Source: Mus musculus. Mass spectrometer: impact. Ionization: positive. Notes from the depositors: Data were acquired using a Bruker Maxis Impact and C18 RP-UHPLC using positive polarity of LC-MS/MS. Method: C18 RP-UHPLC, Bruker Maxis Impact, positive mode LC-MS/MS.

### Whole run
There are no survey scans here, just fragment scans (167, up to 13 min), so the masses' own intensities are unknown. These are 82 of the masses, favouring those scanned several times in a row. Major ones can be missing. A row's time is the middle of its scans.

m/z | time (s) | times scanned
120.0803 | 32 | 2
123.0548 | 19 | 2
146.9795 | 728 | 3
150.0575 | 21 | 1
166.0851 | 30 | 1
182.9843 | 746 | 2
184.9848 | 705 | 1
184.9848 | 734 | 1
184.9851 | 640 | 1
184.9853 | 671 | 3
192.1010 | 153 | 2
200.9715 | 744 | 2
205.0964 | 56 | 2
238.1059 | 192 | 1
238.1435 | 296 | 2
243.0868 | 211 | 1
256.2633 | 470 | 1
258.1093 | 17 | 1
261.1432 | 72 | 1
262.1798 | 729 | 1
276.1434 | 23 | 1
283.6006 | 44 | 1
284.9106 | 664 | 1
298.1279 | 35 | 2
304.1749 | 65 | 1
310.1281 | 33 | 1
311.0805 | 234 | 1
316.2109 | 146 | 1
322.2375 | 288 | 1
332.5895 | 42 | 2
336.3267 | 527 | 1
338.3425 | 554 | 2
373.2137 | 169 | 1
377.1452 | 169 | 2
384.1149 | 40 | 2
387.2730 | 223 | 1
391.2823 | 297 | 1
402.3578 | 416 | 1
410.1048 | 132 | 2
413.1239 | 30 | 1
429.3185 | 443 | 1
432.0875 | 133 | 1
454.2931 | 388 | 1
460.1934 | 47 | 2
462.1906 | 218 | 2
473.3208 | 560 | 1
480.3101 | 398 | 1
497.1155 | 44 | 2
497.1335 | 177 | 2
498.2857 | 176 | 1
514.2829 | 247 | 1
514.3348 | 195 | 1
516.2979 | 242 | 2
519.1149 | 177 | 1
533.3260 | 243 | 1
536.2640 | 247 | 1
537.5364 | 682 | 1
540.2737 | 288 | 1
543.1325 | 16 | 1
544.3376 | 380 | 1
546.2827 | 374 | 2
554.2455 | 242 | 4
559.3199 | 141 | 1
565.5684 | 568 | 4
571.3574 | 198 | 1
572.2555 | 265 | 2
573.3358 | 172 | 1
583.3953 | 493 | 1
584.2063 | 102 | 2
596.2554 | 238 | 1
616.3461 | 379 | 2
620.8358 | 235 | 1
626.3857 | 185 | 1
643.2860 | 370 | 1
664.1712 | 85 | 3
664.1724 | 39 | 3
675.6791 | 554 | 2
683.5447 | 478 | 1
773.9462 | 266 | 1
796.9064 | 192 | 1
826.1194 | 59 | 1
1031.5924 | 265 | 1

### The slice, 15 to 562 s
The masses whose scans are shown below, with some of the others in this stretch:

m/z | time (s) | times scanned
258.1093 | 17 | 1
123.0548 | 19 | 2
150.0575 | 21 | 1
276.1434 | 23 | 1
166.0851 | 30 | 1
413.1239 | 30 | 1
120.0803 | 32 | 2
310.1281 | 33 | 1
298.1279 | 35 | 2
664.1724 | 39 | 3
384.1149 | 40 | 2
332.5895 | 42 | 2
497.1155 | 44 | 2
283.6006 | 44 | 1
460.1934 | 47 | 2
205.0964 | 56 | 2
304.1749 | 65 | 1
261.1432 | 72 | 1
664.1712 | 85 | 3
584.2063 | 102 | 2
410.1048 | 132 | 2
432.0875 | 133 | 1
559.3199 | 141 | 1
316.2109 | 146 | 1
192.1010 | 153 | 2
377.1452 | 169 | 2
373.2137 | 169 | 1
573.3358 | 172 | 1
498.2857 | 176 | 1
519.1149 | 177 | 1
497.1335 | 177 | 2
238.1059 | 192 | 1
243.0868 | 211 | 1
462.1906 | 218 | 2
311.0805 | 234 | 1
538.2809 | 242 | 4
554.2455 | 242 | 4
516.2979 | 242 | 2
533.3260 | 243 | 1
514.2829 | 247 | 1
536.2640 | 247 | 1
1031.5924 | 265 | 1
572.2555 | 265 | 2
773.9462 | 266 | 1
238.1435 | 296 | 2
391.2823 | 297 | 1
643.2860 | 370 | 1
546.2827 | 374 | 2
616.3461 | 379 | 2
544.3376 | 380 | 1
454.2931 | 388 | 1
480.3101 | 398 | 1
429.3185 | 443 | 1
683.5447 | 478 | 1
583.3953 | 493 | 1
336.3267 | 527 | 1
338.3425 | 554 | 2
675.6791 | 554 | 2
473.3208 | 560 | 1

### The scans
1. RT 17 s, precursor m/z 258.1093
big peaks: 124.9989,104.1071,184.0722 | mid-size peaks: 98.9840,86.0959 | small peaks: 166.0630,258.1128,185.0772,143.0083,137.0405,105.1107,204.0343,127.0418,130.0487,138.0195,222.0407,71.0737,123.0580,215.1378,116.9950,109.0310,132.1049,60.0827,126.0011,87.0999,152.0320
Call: C8H20NO6P, seen as [M+H]+. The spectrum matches Glycero-3-phosphocholine, C[N+](C)(C)CCOP(=O)([O-])OCC(O)CO (MSI level 2).
Fragment ions: 184.0722 = C5H15NO4P+ phosphocholine head group | 166.0630 = C5H13NO3P+ from *P(=O)([O-])OCC[N+](C)(C)C | 124.9989 = C2H6O4P+ | 104.1071 = C5H14NO+ choline | 98.9840 = H4O4P+ | 86.0959 = C5H12N+

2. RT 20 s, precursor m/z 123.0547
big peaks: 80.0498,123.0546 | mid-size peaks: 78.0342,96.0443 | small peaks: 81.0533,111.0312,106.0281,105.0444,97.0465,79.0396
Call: C6H6N2O, seen as [M+H]+; assigned to Nicotinamide, NC(=O)c1cccnc1. Confidence 0.91. Class: Pyridines and derivatives.
Possible structures for C6H6N2O [M+H]+ (probability): Nicotinamide, NC(=O)c1cccnc1: 0.91 | none of these: 0.09
Fragment ions: 123.0546 = C6H7N2O+ precursor | 106.0281 = C6H4NO+ loss of NH3 | 96.0443 = C5H6NO+ loss of HCN | 80.0498 = C5H6N+ loss of HNCO | 78.0342 = C5H4N+ loss of CH3NO

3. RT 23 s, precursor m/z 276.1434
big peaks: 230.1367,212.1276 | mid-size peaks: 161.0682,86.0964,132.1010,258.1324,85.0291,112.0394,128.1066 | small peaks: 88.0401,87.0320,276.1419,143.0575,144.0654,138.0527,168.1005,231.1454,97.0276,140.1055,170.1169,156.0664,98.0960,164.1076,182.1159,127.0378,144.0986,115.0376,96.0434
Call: Ion formula C12H22NO6+; adduct and structure open. Confidence 1.00.
Fragment ions: 276.1419 = C12H22NO6+ precursor | 258.1324 = C12H20NO5+ loss of H2O | 230.1367 = C11H20NO4+ loss of CH2O2 | 212.1276 = C11H18NO3+ loss of CH2O2 + H2O | 182.1159 = C10H16NO2+ loss of C2H6O4 | 170.1169 = C9H16NO2+ | 168.1005 = C9H14NO2+ | 144.0654 = C6H10NO3+ | 140.1055 = C8H14NO+ | 132.1010 = C6H14NO2+ | 128.1066 = C7H14NO+ | 127.0378 = C6H7O3+ | 115.0376 = C5H7O3+ | 112.0394 = C5H6NO2+ | 98.0960 = C6H12N+ | 97.0276 = C5H5O2+ | 96.0434 = C5H6NO+ | 88.0401 = C3H6NO2+ | 86.0964 = C5H12N+ | 85.0291 = C4H5O2+

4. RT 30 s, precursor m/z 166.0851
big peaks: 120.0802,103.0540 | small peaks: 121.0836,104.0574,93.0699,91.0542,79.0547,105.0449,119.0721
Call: [M+H]+, C9H11NO2, NC(Cc1ccccc1)C(=O)O, Phenylalanine [level 2].
Fragment ions: 120.0802 = C8H10N+ phenylalanine immonium | 103.0540 = C8H7+ loss of CH5NO2 | 93.0699 = C7H9+ from *Cc1ccccc1 | 91.0542 = C7H7+ benzyl/tropylium | 79.0547 = C6H7+ from *c1ccccc1

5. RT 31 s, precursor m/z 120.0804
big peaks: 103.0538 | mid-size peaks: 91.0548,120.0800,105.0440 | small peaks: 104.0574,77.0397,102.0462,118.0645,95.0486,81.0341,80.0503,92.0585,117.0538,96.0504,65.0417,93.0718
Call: Ion formula C8H10N+; adduct and structure open. Possibly formed in the source. Confidence 1.00.
Fragment ions: 120.0800 = C8H10N+ precursor | 103.0538 = C8H7+ loss of NH3 | 91.0548 = C7H7+ loss of CH3N | 80.0503 = C5H6N+ loss of C3H4

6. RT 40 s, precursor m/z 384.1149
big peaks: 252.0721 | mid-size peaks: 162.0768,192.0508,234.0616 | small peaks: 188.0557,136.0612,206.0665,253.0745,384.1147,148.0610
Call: Level 2: S-N6-succinyladenosine | C14H17N5O8 | [M+H]+ | O=C(O)CC(Nc1ncnc2c1ncn2C1OC(CO)C(O)C1O)C(=O)O.
Fragment ions: 384.1147 = C14H18N5O8+ precursor | 252.0721 = C9H10N5O4+ from *n1cnc2c(NC(CC(=O)O)C(=O)O)ncnc21 | 162.0768 = C7H8N5+ | 136.0612 = C5H6N5+ protonated adenine

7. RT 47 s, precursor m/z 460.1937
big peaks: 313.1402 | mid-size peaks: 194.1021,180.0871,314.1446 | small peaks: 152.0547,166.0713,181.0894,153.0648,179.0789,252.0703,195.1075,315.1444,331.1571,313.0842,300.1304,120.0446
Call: C20H25N7O6, seen as [M+H]+; assigned to 5-methyltetrahydrofolic acid, CN1c2c(nc(N)[nH]c2=O)NCC1CNc1ccc(C(=O)NC(CCC(=O)O)C(=O)O)cc1. Confidence 0.95.
Possible structures for C20H25N7O6 [M+H]+ (probability): 5-methyltetrahydrofolic acid, CN1c2c(nc(N)[nH]c2=O)NCC1CNc1ccc(C(=O)NC(CCC(=O)O)C(=O)O)cc1: 0.95 | none of these: 0.05

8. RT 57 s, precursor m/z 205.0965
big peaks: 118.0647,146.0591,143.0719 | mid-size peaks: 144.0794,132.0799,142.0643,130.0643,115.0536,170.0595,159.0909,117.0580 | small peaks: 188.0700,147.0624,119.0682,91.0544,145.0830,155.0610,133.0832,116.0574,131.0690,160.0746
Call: [M+H]+, C11H12N2O2, NC(Cc1c[nH]c2ccccc12)C(=O)O, Tryptophan [level 2].
Fragment ions: 188.0700 = C11H10NO2+ loss of NH3 | 170.0595 = C11H8NO+ loss of H2O + NH3 | 159.0909 = C10H11N2+ tryptophan immonium | 146.0591 = C9H8NO+ loss of C2H5NO | 144.0794 = C10H10N+ loss of CH3NO2 | 143.0719 = C10H9N+• | 142.0643 = C10H8N+ loss of CH5NO2 | 132.0799 = C9H10N+ from *Cc1c[nH]c2ccccc12 | 130.0643 = C9H8N+ indolylmethyl (quinolinium) | 118.0647 = C8H8N+ from *c1c[nH]c2ccccc12 | 117.0580 = C8H7N+• | 115.0536 = C9H7+ loss of C2H6N2O2 | 91.0544 = C7H7+

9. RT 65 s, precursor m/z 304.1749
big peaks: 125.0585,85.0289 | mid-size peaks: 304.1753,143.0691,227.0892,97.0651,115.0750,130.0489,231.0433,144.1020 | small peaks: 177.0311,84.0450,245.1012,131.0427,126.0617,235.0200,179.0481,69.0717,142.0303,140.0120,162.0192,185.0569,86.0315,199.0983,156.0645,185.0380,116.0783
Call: [M+H]+ of CAR 7:1;O2, C14H25NO6 (rule-based lipid annotation).
Fragment ions: 304.1753 = C14H26NO6+ precursor | 245.1012 = C11H17O6+ loss of C3H9N | 227.0892 = C11H15O5+ | 144.1020 = C7H14NO2+ | 143.0691 = C7H11O3+ | 130.0489 = C5H8NO3+ | 125.0585 = C7H9O2+ | 115.0750 = C6H11O2+ | 97.0651 = C6H9O+ | 85.0289 = C4H5O2+ | 84.0450 = C4H6NO+

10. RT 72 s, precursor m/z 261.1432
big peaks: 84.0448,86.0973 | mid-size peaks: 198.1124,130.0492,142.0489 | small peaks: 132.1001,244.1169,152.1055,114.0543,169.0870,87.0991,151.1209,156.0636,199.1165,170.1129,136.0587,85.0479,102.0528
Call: Level 3: C11H20N2O5 | [M+H]+ | gamma-Glutamylleucine or isomer | CC(C)CC(NC(=O)CCC(N)C(=O)O)C(=O)O.
Fragment ions: 198.1124 = C10H16NO3+ loss of CH5NO2 | 152.1055 = C9H14NO+ | 142.0489 = C6H8NO3+ | 130.0492 = C5H8NO3+ | 114.0543 = C5H8NO2+ | 86.0973 = C5H12N+ | 84.0448 = C4H6NO+

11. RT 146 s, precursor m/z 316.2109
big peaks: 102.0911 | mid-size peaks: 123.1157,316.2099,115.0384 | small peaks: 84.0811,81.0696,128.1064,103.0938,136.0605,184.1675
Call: Ion C16H30NO5+, likely [M+H]+ of C16H29NO5; structure open. Confidence 0.91.
Possible structures for C16H29NO5 [M+H]+ (probability): COC(=O)CCC(=O)OCCN1C(C)(C)CC(O)CC1(C)C: 0.11 | CC1(C)CC(OC(=O)CCCC(=O)O)CC(C)(C)N1CCO (in silico): 0.03 | COC(=O)CCC(=O)OC1CC(C)(C)N(CCO)C(C)(C)C1 (in silico): 0.03 | none of these: 0.83
Fragment ions: 316.2099 = C16H30NO5+ precursor | 184.1675 = C11H22NO+ | 136.0605 = C4H10NO4+ | 128.1064 = C7H14NO+ | 123.1157 = C9H15+ | 115.0384 = C5H7O3+ | 102.0911 = C5H12NO+ | 84.0811 = C5H10N+ | 81.0696 = C6H9+

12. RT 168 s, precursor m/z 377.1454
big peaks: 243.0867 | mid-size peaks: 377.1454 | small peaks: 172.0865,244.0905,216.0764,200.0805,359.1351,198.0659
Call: Putatively Riboflavin (C17H20N4O6, [M+H]+): Cc1cc2nc3c(=O)[nH]c(=O)nc-3n(CC(O)C(O)C(O)CO)c2cc1C.
Fragment ions: 377.1454 = C17H21N4O6+ precursor | 359.1351 = C17H19N4O5+ loss of H2O | 200.0805 = C11H10N3O+ | 198.0659 = C11H8N3O+ | 172.0865 = C10H10N3+

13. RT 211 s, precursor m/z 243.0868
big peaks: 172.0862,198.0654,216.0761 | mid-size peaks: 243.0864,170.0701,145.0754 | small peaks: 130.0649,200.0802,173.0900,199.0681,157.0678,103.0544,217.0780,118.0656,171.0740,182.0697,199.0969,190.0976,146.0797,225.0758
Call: [M+H]+ of lumichrome (C12H10N4O2); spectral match. Cc1cc2nc3[nH]c(=O)[nH]c(=O)c3nc2cc1C.
Fragment ions: 243.0864 = C12H11N4O2+ precursor | 216.0761 = C11H10N3O2+ loss of HCN | 200.0802 = C11H10N3O+ loss of HNCO | 199.0969 = C11H11N4+ loss of CO2 | 198.0654 = C11H8N3O+ loss of CH3NO | 182.0697 = C11H8N3+ loss of CH3NO2 | 172.0862 = C10H10N3+ loss of C2HNO2 | 170.0701 = C10H8N3+ loss of C2H3NO2 | 145.0754 = C9H9N2+ loss of C3H2N2O2 | 130.0649 = C9H8N+ | 118.0656 = C8H8N+ | 103.0544 = C8H7+

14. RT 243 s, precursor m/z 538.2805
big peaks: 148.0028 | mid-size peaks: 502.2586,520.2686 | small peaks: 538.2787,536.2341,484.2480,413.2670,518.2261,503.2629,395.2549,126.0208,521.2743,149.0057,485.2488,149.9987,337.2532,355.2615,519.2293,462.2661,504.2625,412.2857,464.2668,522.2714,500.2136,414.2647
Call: Ion C26H45NNaO7S+, likely [M+Na]+ of C26H45NO7S; structure open. Confidence 0.99.
Fragment ions: 538.2787 = C26H45NNaO7S+ precursor | 520.2686 = C26H43NNaO6S+ loss of H2O | 149.9987 = C5H5NNaOS+ | 126.0208 = C2H8NO3S+

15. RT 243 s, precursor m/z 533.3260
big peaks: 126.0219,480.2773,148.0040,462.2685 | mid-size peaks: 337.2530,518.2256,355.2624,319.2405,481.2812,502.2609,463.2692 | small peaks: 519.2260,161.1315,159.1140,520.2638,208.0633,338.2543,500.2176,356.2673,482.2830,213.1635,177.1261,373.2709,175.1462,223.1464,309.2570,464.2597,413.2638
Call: Appears at about the same time as scan 14, and the two masses fit one molecule, C26H45NO7S, as [M+Na]+ there and [M+NH4]+ here. Likely taurohyocholic acid, CC(CCC(=O)NCCS(=O)(=O)O)C1CCC2C3C(O)C(O)C4CC(O)CCC4(C)C3CCC12C or a close isomer (C26H45NO7S, [M+NH4]+). Confidence 0.80. Class: Steroids and steroid derivatives.
Possible structures for C26H45NO7S [M+NH4]+ (probability): taurohyocholic acid, CC(CCC(=O)NCCS(=O)(=O)O)C1CCC2C3C(O)C(O)C4CC(O)CCC4(C)C3CCC12C: 0.18 | CC(CCC(=O)NCCS(=O)(=O)O)C1CCC2C3(O)CCC4CC(O)CCC4(C)C3CC(O)C12C: 0.06 | none of these: 0.76
Fragment ions: 480.2773 = C26H42NO5S+ loss of 2 H2O + NH3 | 462.2685 = C26H40NO4S+ | 355.2624 = C24H35O2+ | 309.2570 = C23H33+ | 213.1635 = C16H21+ | 208.0633 = C7H14NO4S+ | 177.1261 = C12H17O+ | 175.1462 = C13H19+ | 161.1315 = C12H17+ | 126.0219 = C2H8NO3S+

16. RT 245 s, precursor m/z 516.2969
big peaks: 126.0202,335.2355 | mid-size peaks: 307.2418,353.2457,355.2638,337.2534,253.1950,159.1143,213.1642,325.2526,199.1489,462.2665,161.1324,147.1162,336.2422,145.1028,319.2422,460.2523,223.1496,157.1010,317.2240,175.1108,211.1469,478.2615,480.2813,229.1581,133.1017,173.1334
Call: Comes out with scan 15, and the two masses fit one molecule, C26H45NO7S, as [M+NH4]+ there and [M+H]+ here. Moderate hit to taurohyocholic acid, CC(CCC(=O)NCCS(=O)(=O)O)C1CCC2C3C(O)C(O)C4CC(O)CCC4(C)C3CCC12C; C26H45NO7S as [M+H]+. The formula is firmer than the structure.
Fragment ions: 462.2665 = C26H40NO4S+ loss of 3 H2O | 229.1581 = C16H21O+ | 223.1496 = C14H23S+ | 213.1642 = C16H21+ | 211.1469 = C16H19+ | 175.1108 = C12H15O+ | 161.1324 = C12H17+ | 157.1010 = C12H13+ | 147.1162 = C11H15+ | 145.1028 = C8H17S+ | 133.1017 = C10H13+ | 126.0202 = C2H8NO3S+

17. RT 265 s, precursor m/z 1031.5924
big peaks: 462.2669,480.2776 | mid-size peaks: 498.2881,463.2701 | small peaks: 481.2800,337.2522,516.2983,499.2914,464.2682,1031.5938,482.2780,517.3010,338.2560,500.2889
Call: Ion formula C52H91N2O14S2+; adduct and structure open. Confidence 1.00.
Fragment ions: 1031.5938 = C52H91N2O14S2+ precursor | 482.2780 = C22H44NO8S+

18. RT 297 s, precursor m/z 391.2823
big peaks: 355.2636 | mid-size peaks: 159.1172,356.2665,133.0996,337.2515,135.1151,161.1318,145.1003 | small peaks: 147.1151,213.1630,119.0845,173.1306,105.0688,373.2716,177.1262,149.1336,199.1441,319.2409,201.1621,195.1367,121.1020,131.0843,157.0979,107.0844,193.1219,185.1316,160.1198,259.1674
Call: Ion C24H39O4+, likely [M+H]+ of C24H38O4; structure open. Confidence 0.80.
Possible structures for C24H38O4 [M+H]+ (probability): 3beta,6beta-Dihydroxychol-4-en-24-oic Acid, CC(CCC(=O)O)C1CCC2C3CC(O)C4=CC(O)CCC4(C)C3CCC12C: 0.06 | 3beta,7beta-Dihydroxychol-5-en-24-oic Acid, CC(CCC(=O)O)C1CCC2C3C(O)C=C4CC(O)CCC4(C)C3CCC12C: 0.06 | none of these: 0.88
Fragment ions: 373.2716 = C24H37O3+ loss of H2O | 355.2636 = C24H35O2+ loss of 2 H2O | 337.2515 = C24H33O+ loss of 3 H2O | 319.2409 = C24H31+ | 259.1674 = C17H23O2+ | 213.1630 = C16H21+ | 201.1621 = C15H21+ | 195.1367 = C12H19O2+ | 193.1219 = C12H17O2+ | 185.1316 = C14H17+ | 177.1262 = C12H17O+ | 173.1306 = C13H17+ | 161.1318 = C12H17+ | 159.1172 = C12H15+ | 147.1151 = C11H15+ | 145.1003 = C11H13+ | 133.0996 = C10H13+ | 131.0843 = C10H11+ | 119.0845 = C9H11+ | 107.0844 = C8H11+ | 105.0688 = C8H9+

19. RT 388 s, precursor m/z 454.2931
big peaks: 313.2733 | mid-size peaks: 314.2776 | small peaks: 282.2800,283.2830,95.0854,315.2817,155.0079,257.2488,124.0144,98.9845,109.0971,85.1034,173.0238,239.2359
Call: LPE 16:0, C21H44NO7P, [M+H]+; lysophosphatidylethanolamine by its class-specific fragments.
Fragment ions: 313.2733 = C19H37O3+ | 282.2800 = C18H36NO+

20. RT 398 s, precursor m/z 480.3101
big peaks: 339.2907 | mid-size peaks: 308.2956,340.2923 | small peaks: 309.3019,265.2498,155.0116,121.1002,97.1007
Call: LPE 18:1, C23H46NO7P, [M+H]+; lysophosphatidylethanolamine by its class-specific fragments.
Fragment ions: 308.2956 = C20H38NO+ | 265.2498 = C18H33O+ | 121.1002 = C9H13+ | 97.1007 = C7H13+

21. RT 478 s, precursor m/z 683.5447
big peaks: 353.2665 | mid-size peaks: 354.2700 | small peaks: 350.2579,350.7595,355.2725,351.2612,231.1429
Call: Ion formula C38H76NaO8+; adduct and structure open. Confidence 0.99.

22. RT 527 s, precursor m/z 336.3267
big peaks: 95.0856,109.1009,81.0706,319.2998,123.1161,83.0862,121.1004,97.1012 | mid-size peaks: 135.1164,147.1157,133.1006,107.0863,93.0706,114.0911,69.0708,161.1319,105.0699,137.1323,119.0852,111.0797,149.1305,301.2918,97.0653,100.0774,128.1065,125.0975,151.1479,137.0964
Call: Ion C22H42NO+, likely [M+H]+ of C22H41NO; structure open. Confidence 0.94.
Fragment ions: 319.2998 = C22H39O+ loss of NH3 | 161.1319 = C12H17+ | 151.1479 = C11H19+ | 147.1157 = C11H15+ | 137.1323 = C10H17+ | 137.0964 = C9H13O+ | 135.1164 = C10H15+ | 133.1006 = C10H13+ | 128.1065 = C7H14NO+ | 123.1161 = C9H15+ | 121.1004 = C9H13+ | 119.0852 = C9H11+ | 114.0911 = C6H12NO+ | 111.0797 = C7H11O+ | 109.1009 = C8H13+ | 107.0863 = C8H11+ | 105.0699 = C8H9+ | 97.1012 = C7H13+ | 97.0653 = C6H9O+ | 95.0856 = C7H11+ | 93.0706 = C7H9+ | 83.0862 = C6H11+ | 81.0706 = C6H9+ | 69.0708 = C5H9+

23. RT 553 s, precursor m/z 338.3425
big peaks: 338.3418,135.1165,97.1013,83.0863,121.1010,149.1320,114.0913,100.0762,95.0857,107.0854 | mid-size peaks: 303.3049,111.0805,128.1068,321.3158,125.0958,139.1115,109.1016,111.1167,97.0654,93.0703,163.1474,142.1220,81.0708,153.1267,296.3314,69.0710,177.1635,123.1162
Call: FA 22:1 amide, C22H43NO, [M+H]+ (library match).
Fragment ions: 338.3418 = C22H44NO+ precursor | 321.3158 = C22H41O+ loss of NH3 | 303.3049 = C22H39+ loss of H2O + NH3 | 177.1635 = C13H21+ | 163.1474 = C12H19+ | 153.1267 = C10H17O+ | 149.1320 = C11H17+ | 142.1220 = C8H16NO+ | 139.1115 = C9H15O+ | 135.1165 = C10H15+ | 128.1068 = C7H14NO+ | 125.0958 = C8H13O+ | 123.1162 = C9H15+ | 121.1010 = C9H13+ | 114.0913 = C6H12NO+ | 111.1167 = C8H15+ | 111.0805 = C7H11O+ | 109.1016 = C8H13+ | 107.0854 = C8H11+ | 100.0762 = C5H10NO+ | 97.1013 = C7H13+ | 97.0654 = C6H9O+ | 95.0857 = C7H11+ | 93.0703 = C7H9+ | 83.0863 = C6H11+ | 81.0708 = C6H9+

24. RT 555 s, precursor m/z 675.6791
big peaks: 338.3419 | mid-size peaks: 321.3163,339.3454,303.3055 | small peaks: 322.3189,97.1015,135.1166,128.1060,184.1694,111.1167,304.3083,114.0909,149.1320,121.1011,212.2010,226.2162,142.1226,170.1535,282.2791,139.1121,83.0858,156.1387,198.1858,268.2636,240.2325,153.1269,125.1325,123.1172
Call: Elutes with scan 23, and together they fit one molecule, C22H43NO, as [M+H]+ there and [2M+H]+ here. So this ion is probably C44H87N2O2+.
Fragment ions: 338.3419 = C22H44NO+ | 321.3163 = C22H41O+ | 303.3055 = C22H39+ | 184.1694 = C11H22NO+ | 135.1166 = C10H15+ | 128.1060 = C7H14NO+ | 111.1167 = C8H15+ | 97.1015 = C7H13+

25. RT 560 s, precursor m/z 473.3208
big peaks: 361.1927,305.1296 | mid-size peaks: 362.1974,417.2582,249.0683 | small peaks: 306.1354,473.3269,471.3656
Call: Ion C29H46O3P+, likely [M+H]+ of C29H45O3P; structure open. Confidence 0.94.
Possible structures for C29H45O3P [M+H]+ (probability): CC(C)(C)c1ccc(OP(C)(=O)Oc2ccc(C(C)(C)C)cc2C(C)(C)C)c(C(C)(C)C)c1: 0.25 | bis(2,4-ditert-butylphenyl) methyl phosphite, COP(Oc1ccc(C(C)(C)C)cc1C(C)(C)C)Oc1ccc(C(C)(C)C)cc1C(C)(C)C: 0.14 | Cc1cc(C(C)(C)C)c(OP(O)Oc2ccc(C(C)(C)C)cc2C(C)(C)C)c(C(C)(C)C)c1: 0.11 | none of these: 0.50
Fragment ions: 361.1927 = C21H30O3P+ | 305.1296 = C17H22O3P+

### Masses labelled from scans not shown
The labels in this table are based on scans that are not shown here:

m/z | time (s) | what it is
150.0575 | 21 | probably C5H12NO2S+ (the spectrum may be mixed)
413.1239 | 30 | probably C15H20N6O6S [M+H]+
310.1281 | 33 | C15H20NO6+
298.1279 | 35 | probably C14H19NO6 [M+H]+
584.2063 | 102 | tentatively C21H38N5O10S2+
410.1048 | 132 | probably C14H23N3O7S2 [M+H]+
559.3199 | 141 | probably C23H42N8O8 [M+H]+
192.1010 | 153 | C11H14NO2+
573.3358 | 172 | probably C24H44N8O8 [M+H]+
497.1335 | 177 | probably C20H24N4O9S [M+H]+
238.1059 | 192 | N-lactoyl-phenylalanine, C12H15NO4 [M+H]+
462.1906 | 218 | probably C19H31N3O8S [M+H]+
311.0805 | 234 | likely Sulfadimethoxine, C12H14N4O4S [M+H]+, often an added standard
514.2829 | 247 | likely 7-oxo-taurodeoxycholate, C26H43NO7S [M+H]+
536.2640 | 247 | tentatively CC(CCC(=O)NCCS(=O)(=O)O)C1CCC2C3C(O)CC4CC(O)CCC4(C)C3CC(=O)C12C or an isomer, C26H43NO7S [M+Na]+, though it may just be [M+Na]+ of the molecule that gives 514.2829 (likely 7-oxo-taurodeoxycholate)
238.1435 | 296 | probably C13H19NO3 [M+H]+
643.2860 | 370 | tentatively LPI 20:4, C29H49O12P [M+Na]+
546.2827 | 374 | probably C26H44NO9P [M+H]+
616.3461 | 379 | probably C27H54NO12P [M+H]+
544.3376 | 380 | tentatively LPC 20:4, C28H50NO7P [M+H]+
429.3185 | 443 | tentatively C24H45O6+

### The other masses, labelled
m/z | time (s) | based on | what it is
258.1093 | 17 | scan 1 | putatively Glycero-3-phosphocholine, C8H20NO6P [M+H]+
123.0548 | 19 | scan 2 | Nicotinamide, C6H6N2O [M+H]+
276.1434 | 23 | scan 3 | C12H22NO6+
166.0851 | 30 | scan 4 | putatively Phenylalanine, C9H11NO2 [M+H]+
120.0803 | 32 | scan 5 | C8H10N+
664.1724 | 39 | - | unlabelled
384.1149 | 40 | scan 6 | putatively S-N6-succinyladenosine, C14H17N5O8 [M+H]+
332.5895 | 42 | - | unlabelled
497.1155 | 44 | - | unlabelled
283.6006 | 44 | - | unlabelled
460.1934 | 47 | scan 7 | 5-methyltetrahydrofolic acid, C20H25N7O6 [M+H]+
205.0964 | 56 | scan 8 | putatively Tryptophan, C11H12N2O2 [M+H]+
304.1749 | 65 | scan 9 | CAR 7:1;O2, C14H25NO6 [M+H]+
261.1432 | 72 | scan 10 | tentatively gamma-Glutamylleucine or an isomer, C11H20N2O5 [M+H]+
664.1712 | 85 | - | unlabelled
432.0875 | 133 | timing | probably [M+Na]+ of the molecule that gives 410.1048 (C14H23N3O7S2)
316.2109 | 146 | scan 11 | probably C16H29NO5 [M+H]+
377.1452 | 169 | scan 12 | putatively Riboflavin, C17H20N4O6 [M+H]+
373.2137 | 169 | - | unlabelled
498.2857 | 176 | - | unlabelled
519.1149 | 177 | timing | probably [M+Na]+ of the molecule that gives 497.1335 (C20H24N4O9S)
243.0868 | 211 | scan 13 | putatively lumichrome, C12H10N4O2 [M+H]+
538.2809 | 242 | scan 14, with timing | probably [M+Na]+ of the molecule that gives 533.3260 (likely taurohyocholic acid or an isomer)
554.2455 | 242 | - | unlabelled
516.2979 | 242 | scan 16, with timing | probably [M+H]+ of the molecule that gives 533.3260 (likely taurohyocholic acid or an isomer)
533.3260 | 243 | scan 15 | likely taurohyocholic acid or an isomer, C26H45NO7S [M+NH4]+
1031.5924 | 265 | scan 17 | C52H91N2O14S2+
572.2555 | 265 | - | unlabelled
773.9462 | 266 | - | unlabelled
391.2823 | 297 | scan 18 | probably C24H38O4 [M+H]+
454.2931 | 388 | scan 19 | LPE 16:0, C21H44NO7P [M+H]+
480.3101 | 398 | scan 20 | LPE 18:1, C23H46NO7P [M+H]+
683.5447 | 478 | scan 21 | C38H76NaO8+
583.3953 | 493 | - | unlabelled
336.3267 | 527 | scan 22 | probably C22H41NO [M+H]+
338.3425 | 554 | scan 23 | putatively FA 22:1 amide, C22H43NO [M+H]+, usually a lab contaminant
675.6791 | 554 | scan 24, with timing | probably [2M+H]+ of the molecule that gives 338.3425 (putatively FA 22:1 amide), usually a lab contaminant
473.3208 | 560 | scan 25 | probably C29H45O3P [M+H]+

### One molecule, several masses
- At 132 s, 2 masses probably come from one molecule, C14H23N3O7S2: 410.1048 [M+H]+ and 432.0875 [M+Na]+.
- At 177 s, 2 masses probably come from one molecule, C20H24N4O9S: 497.1335 [M+H]+ and 519.1149 [M+Na]+.
- At 243 s, 3 masses probably come from one molecule, likely taurohyocholic acid or an isomer (C26H45NO7S): 533.3260 [M+NH4]+, 516.2979 [M+H]+ and 538.2809 [M+Na]+.
- At 554 s, 2 masses probably come from one molecule, putatively FA 22:1 amide (C22H43NO), usually a lab contaminant: 338.3425 [M+H]+ and 675.6791 [2M+H]+.